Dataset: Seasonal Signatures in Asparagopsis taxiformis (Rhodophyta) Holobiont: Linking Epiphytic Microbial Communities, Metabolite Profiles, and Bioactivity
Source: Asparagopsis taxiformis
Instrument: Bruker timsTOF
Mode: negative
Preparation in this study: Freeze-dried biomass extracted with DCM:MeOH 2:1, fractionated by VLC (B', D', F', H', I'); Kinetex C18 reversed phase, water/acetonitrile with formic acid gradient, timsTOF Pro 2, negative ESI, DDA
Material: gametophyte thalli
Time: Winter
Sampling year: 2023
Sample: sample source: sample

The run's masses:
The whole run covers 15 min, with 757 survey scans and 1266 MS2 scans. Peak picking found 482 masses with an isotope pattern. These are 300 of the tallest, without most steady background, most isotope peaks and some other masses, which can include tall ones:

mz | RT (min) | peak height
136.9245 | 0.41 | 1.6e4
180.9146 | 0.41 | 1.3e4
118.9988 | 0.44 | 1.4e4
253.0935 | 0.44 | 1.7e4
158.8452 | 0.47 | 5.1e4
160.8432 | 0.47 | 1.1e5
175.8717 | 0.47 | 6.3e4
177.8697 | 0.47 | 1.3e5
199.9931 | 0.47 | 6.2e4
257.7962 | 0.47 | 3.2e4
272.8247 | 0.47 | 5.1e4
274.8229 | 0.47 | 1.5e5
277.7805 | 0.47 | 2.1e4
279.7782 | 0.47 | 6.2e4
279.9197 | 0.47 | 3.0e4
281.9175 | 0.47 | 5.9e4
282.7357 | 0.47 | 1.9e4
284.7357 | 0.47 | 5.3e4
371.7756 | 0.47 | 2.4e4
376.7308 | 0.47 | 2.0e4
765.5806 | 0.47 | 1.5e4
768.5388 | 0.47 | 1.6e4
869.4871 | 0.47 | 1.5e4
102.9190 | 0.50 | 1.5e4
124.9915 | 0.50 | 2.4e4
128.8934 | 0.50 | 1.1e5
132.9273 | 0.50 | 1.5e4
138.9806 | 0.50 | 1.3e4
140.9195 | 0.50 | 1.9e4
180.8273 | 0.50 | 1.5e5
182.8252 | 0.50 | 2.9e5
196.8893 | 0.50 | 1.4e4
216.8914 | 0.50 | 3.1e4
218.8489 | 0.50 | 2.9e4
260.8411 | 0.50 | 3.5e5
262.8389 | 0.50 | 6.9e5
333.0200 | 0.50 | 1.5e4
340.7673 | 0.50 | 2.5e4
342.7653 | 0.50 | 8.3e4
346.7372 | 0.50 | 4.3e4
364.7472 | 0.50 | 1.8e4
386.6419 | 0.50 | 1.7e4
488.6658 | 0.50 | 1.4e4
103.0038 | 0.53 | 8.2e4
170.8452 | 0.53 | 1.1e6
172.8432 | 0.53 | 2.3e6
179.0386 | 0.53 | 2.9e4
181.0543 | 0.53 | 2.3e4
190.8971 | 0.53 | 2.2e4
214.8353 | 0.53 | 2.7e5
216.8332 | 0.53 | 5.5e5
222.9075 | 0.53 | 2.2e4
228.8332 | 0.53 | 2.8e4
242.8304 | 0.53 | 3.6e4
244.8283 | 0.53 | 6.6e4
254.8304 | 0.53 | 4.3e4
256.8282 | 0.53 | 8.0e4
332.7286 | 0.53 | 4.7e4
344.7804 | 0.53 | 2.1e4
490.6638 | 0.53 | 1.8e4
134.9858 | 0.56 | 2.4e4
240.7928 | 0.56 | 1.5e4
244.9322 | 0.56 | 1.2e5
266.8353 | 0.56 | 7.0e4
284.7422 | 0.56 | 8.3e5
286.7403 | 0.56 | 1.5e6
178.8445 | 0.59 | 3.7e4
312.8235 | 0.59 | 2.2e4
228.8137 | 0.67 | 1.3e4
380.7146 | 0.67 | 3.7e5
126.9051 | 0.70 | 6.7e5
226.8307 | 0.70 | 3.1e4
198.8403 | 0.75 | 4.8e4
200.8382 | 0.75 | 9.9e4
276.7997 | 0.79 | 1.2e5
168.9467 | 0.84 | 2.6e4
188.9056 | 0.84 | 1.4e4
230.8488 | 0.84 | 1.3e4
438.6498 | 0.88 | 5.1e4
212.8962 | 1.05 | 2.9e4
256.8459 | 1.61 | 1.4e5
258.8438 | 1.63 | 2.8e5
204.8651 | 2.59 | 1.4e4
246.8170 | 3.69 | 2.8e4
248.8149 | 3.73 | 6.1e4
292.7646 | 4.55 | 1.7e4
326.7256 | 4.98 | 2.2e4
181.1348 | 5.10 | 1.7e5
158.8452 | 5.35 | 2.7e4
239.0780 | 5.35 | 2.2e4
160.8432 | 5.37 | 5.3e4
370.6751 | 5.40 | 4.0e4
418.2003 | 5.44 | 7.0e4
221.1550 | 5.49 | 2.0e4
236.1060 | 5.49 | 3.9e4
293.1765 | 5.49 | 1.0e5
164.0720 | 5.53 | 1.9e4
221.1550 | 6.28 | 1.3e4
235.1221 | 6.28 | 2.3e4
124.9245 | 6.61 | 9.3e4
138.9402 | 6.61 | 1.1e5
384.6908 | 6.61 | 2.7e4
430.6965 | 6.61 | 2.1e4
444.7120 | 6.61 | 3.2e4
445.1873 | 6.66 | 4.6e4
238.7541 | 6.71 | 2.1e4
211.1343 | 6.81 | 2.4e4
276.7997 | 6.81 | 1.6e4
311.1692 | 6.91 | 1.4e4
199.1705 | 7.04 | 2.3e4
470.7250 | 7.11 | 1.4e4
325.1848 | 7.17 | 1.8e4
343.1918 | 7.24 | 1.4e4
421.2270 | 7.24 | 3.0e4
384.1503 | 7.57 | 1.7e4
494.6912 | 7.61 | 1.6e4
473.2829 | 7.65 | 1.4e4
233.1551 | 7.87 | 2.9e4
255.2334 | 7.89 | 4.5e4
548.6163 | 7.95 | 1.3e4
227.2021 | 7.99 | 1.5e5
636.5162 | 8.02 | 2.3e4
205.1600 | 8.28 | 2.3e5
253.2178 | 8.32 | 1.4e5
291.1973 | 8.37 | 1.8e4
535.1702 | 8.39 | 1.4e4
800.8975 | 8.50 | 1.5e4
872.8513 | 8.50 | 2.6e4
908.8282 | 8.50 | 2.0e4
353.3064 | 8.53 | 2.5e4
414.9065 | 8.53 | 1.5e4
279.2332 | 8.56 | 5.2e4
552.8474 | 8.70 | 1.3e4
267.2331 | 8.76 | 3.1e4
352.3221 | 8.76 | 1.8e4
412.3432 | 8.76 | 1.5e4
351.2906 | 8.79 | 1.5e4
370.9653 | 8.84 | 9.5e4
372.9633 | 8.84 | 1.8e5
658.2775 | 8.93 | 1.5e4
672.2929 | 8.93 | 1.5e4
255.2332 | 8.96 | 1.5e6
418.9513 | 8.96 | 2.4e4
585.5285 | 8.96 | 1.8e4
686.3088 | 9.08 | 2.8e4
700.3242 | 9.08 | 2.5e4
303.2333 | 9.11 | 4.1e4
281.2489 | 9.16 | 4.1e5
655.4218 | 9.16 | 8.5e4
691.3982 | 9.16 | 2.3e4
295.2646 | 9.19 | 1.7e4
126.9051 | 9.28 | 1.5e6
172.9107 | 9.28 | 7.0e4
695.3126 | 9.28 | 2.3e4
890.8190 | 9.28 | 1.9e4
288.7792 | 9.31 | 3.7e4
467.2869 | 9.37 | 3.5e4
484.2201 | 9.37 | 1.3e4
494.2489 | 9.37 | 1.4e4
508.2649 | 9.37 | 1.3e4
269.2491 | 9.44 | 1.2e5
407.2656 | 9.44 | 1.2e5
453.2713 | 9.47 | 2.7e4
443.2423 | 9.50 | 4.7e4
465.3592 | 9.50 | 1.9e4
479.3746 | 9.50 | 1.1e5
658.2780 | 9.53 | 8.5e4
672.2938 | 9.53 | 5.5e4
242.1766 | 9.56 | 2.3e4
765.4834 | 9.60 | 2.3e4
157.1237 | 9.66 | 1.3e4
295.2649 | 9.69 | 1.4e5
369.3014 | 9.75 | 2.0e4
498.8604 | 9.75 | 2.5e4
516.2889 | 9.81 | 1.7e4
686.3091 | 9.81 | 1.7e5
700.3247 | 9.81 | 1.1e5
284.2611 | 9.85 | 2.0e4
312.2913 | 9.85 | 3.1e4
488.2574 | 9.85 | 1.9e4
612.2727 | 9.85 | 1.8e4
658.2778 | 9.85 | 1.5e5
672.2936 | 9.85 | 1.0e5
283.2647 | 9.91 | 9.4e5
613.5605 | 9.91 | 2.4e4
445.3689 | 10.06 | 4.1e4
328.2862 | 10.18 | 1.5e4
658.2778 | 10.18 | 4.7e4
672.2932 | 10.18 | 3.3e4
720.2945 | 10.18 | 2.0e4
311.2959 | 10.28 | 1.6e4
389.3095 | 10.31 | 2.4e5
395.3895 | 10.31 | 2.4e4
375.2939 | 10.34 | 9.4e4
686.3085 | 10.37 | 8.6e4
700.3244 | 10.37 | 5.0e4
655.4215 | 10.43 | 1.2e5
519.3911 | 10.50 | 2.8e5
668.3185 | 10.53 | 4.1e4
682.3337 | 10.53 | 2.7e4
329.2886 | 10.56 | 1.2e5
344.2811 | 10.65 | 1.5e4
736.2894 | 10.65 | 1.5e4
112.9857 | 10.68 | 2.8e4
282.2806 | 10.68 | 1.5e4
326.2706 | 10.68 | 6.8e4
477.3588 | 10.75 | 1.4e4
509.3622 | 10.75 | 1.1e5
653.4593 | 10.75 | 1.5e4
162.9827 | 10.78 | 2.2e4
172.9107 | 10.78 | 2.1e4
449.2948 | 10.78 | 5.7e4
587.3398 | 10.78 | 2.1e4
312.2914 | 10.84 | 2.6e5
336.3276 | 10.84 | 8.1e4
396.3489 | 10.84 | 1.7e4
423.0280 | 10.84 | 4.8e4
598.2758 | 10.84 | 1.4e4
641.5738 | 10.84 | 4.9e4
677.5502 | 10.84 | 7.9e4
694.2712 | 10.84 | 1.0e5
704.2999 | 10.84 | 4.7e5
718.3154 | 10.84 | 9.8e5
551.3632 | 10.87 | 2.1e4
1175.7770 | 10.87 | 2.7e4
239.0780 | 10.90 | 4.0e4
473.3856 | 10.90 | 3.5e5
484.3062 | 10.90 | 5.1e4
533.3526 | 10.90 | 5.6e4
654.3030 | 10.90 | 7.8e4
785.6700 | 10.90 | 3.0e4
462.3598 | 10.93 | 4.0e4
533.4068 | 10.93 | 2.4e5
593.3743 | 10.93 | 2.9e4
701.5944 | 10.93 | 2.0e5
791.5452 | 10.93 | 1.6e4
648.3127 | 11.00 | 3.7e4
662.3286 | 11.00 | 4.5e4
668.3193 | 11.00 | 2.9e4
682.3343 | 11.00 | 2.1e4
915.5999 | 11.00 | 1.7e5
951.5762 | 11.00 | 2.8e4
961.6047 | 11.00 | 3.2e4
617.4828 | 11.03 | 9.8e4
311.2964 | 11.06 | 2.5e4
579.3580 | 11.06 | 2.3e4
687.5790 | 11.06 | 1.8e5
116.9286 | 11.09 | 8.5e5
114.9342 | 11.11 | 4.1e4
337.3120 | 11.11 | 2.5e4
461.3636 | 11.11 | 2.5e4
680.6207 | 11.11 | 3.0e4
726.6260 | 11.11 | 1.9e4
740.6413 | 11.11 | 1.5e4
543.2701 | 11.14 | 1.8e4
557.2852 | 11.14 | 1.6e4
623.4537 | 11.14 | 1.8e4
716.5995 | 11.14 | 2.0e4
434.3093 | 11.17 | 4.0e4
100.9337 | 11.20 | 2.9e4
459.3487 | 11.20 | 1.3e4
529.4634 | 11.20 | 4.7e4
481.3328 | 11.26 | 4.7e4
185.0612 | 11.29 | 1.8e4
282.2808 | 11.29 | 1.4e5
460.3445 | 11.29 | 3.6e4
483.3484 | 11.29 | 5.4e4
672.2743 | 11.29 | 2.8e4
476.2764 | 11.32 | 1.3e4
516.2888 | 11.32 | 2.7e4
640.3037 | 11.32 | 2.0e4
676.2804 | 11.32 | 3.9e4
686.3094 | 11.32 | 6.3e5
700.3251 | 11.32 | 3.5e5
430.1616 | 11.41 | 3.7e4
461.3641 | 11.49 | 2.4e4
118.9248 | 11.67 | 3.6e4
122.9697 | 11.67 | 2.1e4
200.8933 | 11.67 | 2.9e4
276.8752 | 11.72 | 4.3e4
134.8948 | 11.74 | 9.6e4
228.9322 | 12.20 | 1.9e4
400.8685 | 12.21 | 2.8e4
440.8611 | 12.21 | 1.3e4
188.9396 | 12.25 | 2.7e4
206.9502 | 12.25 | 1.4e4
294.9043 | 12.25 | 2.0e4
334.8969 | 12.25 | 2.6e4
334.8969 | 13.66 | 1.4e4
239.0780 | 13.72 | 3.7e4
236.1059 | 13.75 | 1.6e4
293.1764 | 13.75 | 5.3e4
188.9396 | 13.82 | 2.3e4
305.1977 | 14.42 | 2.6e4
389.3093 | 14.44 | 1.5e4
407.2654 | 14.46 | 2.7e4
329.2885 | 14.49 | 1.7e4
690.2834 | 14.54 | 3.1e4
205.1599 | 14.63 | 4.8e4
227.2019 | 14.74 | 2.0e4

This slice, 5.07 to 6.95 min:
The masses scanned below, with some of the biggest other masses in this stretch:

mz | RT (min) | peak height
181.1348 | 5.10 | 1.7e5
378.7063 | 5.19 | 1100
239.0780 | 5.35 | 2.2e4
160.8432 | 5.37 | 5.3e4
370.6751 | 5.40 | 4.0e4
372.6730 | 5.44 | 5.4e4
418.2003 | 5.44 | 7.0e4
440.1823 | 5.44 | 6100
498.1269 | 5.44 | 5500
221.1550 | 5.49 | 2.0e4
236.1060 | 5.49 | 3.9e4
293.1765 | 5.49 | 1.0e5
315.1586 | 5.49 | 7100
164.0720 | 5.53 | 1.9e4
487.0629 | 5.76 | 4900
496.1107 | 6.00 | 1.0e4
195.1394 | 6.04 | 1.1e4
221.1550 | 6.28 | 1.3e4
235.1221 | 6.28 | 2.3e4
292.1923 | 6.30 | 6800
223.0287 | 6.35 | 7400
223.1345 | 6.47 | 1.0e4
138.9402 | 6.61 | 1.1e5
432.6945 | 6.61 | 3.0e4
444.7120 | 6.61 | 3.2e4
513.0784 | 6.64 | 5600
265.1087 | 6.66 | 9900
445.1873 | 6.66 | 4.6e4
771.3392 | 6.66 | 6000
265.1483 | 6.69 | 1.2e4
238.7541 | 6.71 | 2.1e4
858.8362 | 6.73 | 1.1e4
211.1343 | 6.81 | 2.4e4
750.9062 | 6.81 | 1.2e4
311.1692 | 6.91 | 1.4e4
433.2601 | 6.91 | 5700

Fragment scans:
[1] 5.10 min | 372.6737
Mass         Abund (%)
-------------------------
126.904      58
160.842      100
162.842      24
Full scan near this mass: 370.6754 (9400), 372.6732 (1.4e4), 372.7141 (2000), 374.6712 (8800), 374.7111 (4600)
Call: Reads as inorganic or metal-containing ion. A better scan would help confirm this.

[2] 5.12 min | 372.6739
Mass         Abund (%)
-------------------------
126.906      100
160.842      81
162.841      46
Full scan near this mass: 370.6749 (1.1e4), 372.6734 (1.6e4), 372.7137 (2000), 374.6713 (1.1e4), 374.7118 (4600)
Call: Reads as inorganic or metal-containing ion. A better scan would help confirm this.

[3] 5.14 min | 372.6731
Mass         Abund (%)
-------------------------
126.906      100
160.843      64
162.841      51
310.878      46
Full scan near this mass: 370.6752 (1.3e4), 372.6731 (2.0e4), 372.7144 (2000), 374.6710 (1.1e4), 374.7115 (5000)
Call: Reads as inorganic or metal-containing ion. A better scan would help confirm this.

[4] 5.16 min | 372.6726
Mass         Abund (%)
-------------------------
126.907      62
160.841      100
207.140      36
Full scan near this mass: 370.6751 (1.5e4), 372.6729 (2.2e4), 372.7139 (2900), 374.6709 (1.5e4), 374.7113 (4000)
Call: Reads as inorganic or metal-containing ion.

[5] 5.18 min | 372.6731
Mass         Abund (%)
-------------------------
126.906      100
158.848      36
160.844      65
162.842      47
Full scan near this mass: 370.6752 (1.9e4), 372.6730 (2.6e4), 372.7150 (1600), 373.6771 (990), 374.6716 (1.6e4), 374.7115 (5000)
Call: Reads as inorganic or metal-containing ion. A better scan would help confirm this.

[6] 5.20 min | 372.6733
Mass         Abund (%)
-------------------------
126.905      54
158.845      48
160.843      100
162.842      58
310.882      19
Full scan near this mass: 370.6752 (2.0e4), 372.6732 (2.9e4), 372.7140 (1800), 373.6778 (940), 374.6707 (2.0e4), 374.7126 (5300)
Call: Reads as inorganic or metal-containing ion. A better scan would help confirm this.

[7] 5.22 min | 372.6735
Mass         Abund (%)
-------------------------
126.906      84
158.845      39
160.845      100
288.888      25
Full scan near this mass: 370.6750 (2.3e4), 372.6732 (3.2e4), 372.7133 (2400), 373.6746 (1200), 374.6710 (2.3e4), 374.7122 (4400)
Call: Reads as inorganic or metal-containing ion. A better scan would help confirm this.

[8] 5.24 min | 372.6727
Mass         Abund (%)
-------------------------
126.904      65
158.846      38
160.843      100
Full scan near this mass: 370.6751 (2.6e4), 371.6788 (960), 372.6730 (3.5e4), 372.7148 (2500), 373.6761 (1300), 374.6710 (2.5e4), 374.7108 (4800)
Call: Reads as inorganic or metal-containing ion. A better scan would help confirm this.

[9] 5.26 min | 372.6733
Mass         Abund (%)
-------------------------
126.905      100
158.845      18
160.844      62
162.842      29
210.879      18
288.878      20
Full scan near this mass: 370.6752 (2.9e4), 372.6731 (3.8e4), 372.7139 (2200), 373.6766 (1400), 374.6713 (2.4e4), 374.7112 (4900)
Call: Reads as inorganic or metal-containing ion. A better scan would help confirm this.

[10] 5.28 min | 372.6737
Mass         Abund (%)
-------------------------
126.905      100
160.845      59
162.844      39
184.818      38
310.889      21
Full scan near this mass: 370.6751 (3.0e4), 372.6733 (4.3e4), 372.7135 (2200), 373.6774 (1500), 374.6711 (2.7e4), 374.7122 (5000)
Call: Reads as inorganic or metal-containing ion. A better scan would help confirm this.

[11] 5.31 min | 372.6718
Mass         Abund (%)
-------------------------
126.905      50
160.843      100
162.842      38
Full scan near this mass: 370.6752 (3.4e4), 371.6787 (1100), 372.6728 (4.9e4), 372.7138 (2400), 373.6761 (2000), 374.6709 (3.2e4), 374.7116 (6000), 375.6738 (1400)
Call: Reads as inorganic or metal-containing ion. A better scan would help confirm this.

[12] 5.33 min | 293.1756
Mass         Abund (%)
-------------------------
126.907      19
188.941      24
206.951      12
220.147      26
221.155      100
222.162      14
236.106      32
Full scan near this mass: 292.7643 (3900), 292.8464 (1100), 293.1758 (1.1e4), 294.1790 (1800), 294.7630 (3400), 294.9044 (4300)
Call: Likely formula C17H26O4 ([M-H]-, ion C17H25O4-).
Peaks:
m/z 236.106 C13H16O4-•
m/z 221.155 C14H21O2- loss of C3H4O2
m/z 220.147 C14H20O2-•
Ranked candidates for C17H26O4 [M-H]-:
CC(C)(C)C1=CC(O)(CCC(=O)O)C=C(C(C)(C)C)C1=O 0.11
(3,5-ditert-butyl-4-hydroxyphenyl) 3-hydroxypropanoate, CC(C)(C)c1cc(OC(=O)CCO)cc(C(C)(C)C)c1O 0.08
not listed 0.81

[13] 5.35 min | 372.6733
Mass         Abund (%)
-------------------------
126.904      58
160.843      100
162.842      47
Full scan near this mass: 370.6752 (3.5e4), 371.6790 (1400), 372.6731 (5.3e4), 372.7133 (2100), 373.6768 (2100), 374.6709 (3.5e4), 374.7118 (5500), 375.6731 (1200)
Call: Reads as inorganic or metal-containing ion. A better scan would help confirm this.

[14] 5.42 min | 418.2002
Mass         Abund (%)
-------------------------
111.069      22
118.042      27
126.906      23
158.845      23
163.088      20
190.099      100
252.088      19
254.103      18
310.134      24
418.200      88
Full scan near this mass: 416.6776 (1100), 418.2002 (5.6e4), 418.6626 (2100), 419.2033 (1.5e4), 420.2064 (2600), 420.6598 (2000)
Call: Tentative composition C22H24N7O2-. A better scan would help confirm this.
Peaks:
m/z 418.200 precursor
m/z 190.099 C10H12N3O-
m/z 163.088 C9H11N2O-
m/z 118.042 C6H4N3-
Ranked candidates for C22H25N7O2 [M-H]-:
Cn1cc(-c2[nH]c3cc(NC(=O)C(N)C4CCCCC4)cc4c3c2C=NNC4=O)cn1 0.24
Cc1n[nH]c(C)c1Cc1c(C(=O)N2CCC(c3ccnc4ccnn34)CC2)noc1C 0.03
not listed 0.73

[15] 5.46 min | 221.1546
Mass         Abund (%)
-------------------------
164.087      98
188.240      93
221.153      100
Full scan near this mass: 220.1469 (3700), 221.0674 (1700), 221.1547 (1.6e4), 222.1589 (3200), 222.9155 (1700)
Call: Tentative composition C14H21O2-. A better scan would help confirm this.

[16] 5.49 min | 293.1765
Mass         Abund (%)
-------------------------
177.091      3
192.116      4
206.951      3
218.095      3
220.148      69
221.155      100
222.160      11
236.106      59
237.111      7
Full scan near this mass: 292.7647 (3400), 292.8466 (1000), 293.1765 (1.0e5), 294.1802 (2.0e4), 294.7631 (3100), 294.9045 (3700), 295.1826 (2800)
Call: The ion is C17H25O4-.
Peaks:
m/z 236.106 C13H16O4-•
m/z 221.155 C14H21O2- loss of C3H4O2
m/z 220.148 C14H20O2-•

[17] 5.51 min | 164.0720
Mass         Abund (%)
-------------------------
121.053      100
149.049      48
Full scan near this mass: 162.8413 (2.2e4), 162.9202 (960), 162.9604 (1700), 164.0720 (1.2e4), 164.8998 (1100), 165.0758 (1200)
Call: Likely formula C9H11NO2 ([M-H]-, ion C9H10NO2-).
Peaks:
m/z 121.053 C7H7NO-•

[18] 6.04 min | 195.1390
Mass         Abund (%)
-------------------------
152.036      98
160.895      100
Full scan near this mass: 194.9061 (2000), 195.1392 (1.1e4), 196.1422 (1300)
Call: The ion is C12H19O2-. A better scan would help confirm this. Some main peaks are unassigned, so the spectrum may be mixed.

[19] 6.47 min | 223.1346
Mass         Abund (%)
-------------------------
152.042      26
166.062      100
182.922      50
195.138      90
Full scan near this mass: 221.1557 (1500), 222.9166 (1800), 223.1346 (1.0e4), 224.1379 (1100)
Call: The ion is C13H19O3-. A better scan would help confirm this.

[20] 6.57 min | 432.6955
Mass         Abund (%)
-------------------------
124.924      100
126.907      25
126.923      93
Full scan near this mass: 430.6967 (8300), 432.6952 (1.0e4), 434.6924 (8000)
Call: Reads as inorganic or metal-containing ion. A better scan would help confirm this.

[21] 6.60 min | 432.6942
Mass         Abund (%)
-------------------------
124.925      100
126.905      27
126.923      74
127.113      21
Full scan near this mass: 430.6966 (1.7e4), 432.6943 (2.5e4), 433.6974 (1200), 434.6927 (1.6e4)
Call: Reads as inorganic or metal-containing ion. A better scan would help confirm this.

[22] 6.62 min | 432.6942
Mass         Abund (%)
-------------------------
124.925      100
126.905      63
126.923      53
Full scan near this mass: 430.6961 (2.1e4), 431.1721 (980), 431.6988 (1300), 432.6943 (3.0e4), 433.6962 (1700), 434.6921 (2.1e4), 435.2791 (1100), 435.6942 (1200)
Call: Reads as inorganic or metal-containing ion. A better scan would help confirm this.

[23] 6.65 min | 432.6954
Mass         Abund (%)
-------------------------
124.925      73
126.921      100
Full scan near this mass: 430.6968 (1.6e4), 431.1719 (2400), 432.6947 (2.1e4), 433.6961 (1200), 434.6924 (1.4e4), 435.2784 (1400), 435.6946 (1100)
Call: Reads as inorganic or metal-containing ion. A better scan would help confirm this.

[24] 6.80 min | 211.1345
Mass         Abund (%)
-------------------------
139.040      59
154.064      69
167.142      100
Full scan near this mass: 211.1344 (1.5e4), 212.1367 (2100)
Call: Likely formula C12H20O3 ([M-H]-, ion C12H19O3-).
Peaks:
m/z 154.064 C8H10O3-•
m/z 139.040 C7H7O3- loss of C5H12
Ranked candidates for C12H20O3 [M-H]-:
3,4-ditert-butyloxolane-2,5-dione, CC(C)(C)C1C(=O)OC(=O)C1C(C)(C)C 0.13
not listed 0.87

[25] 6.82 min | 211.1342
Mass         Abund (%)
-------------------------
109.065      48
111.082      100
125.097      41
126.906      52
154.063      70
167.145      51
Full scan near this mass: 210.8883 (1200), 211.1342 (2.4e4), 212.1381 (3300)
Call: Likely formula C12H20O3 ([M-H]-, ion C12H19O3-).
Peaks:
m/z 167.145 C11H19O- loss of CO2
m/z 154.063 C8H10O3-•
m/z 125.097 C8H13O- loss of C4H6O2
m/z 111.082 C7H11O-
m/z 109.065 C7H9O-
Ranked candidates for C12H20O3 [M-H]-:
2-tert-butyl-5,5-dimethyl-4-oxohex-2-enoic acid, CC(C)(C)C(=O)C=C(C(=O)O)C(C)(C)C 0.06
3,3-bis(2-methylpropyl)oxolane-2,5-dione, CC(C)CC1(CC(C)C)CC(=O)OC1=O 0.06
3,5-ditert-butyl-5-hydroxyfuran-2-one, CC(C)(C)C1=CC(O)(C(C)(C)C)OC1=O 0.06
3,4-ditert-butyloxolane-2,5-dione, CC(C)(C)C1C(=O)OC(=O)C1C(C)(C)C 0.03
not listed 0.79

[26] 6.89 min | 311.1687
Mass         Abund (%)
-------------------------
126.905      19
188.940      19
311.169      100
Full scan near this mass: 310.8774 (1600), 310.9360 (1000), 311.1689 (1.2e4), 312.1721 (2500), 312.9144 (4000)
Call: The ion is C17H27O3S-. A better scan would help confirm this.

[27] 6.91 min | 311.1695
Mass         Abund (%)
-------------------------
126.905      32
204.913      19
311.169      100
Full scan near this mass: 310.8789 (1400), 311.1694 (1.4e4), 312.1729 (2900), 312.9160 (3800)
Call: Tentative composition C17H27O3S-. A better scan would help confirm this.

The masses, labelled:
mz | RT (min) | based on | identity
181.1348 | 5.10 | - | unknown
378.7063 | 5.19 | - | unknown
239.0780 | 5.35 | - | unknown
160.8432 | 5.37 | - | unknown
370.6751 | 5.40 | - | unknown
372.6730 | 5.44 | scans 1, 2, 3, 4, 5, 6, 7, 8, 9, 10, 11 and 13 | probably an inorganic or metal-containing ion
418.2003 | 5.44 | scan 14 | tentatively C22H24N7O2-
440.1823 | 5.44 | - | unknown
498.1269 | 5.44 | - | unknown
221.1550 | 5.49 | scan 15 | tentatively C14H21O2-
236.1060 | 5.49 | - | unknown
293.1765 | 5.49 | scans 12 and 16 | probably C17H26O4 [M-H]-
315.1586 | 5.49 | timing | probably [M+Na-2H]- of the molecule that gives 293.1765 (C17H26O4)
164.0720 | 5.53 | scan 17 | probably C9H11NO2 [M-H]-
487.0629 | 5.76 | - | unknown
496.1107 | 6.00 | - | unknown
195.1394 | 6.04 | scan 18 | probably C12H19O2- (the spectrum may be mixed)
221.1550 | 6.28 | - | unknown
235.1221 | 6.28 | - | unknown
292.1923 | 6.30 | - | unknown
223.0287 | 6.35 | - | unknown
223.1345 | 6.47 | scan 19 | probably C13H19O3-
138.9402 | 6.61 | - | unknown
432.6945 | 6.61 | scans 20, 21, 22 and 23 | probably an inorganic or metal-containing ion
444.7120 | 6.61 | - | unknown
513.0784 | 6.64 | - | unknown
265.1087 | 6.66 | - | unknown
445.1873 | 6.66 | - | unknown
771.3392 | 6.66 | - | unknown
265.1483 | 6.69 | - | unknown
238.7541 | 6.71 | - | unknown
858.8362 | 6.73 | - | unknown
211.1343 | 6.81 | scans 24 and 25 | probably C12H20O3 [M-H]-
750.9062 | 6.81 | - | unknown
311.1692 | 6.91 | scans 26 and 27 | probably C17H27O3S-
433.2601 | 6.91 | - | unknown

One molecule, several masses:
- At 5.49 min, 2 masses probably come from one molecule, C17H26O4: 293.1765 [M-H]- and 315.1586 [M+Na-2H]-.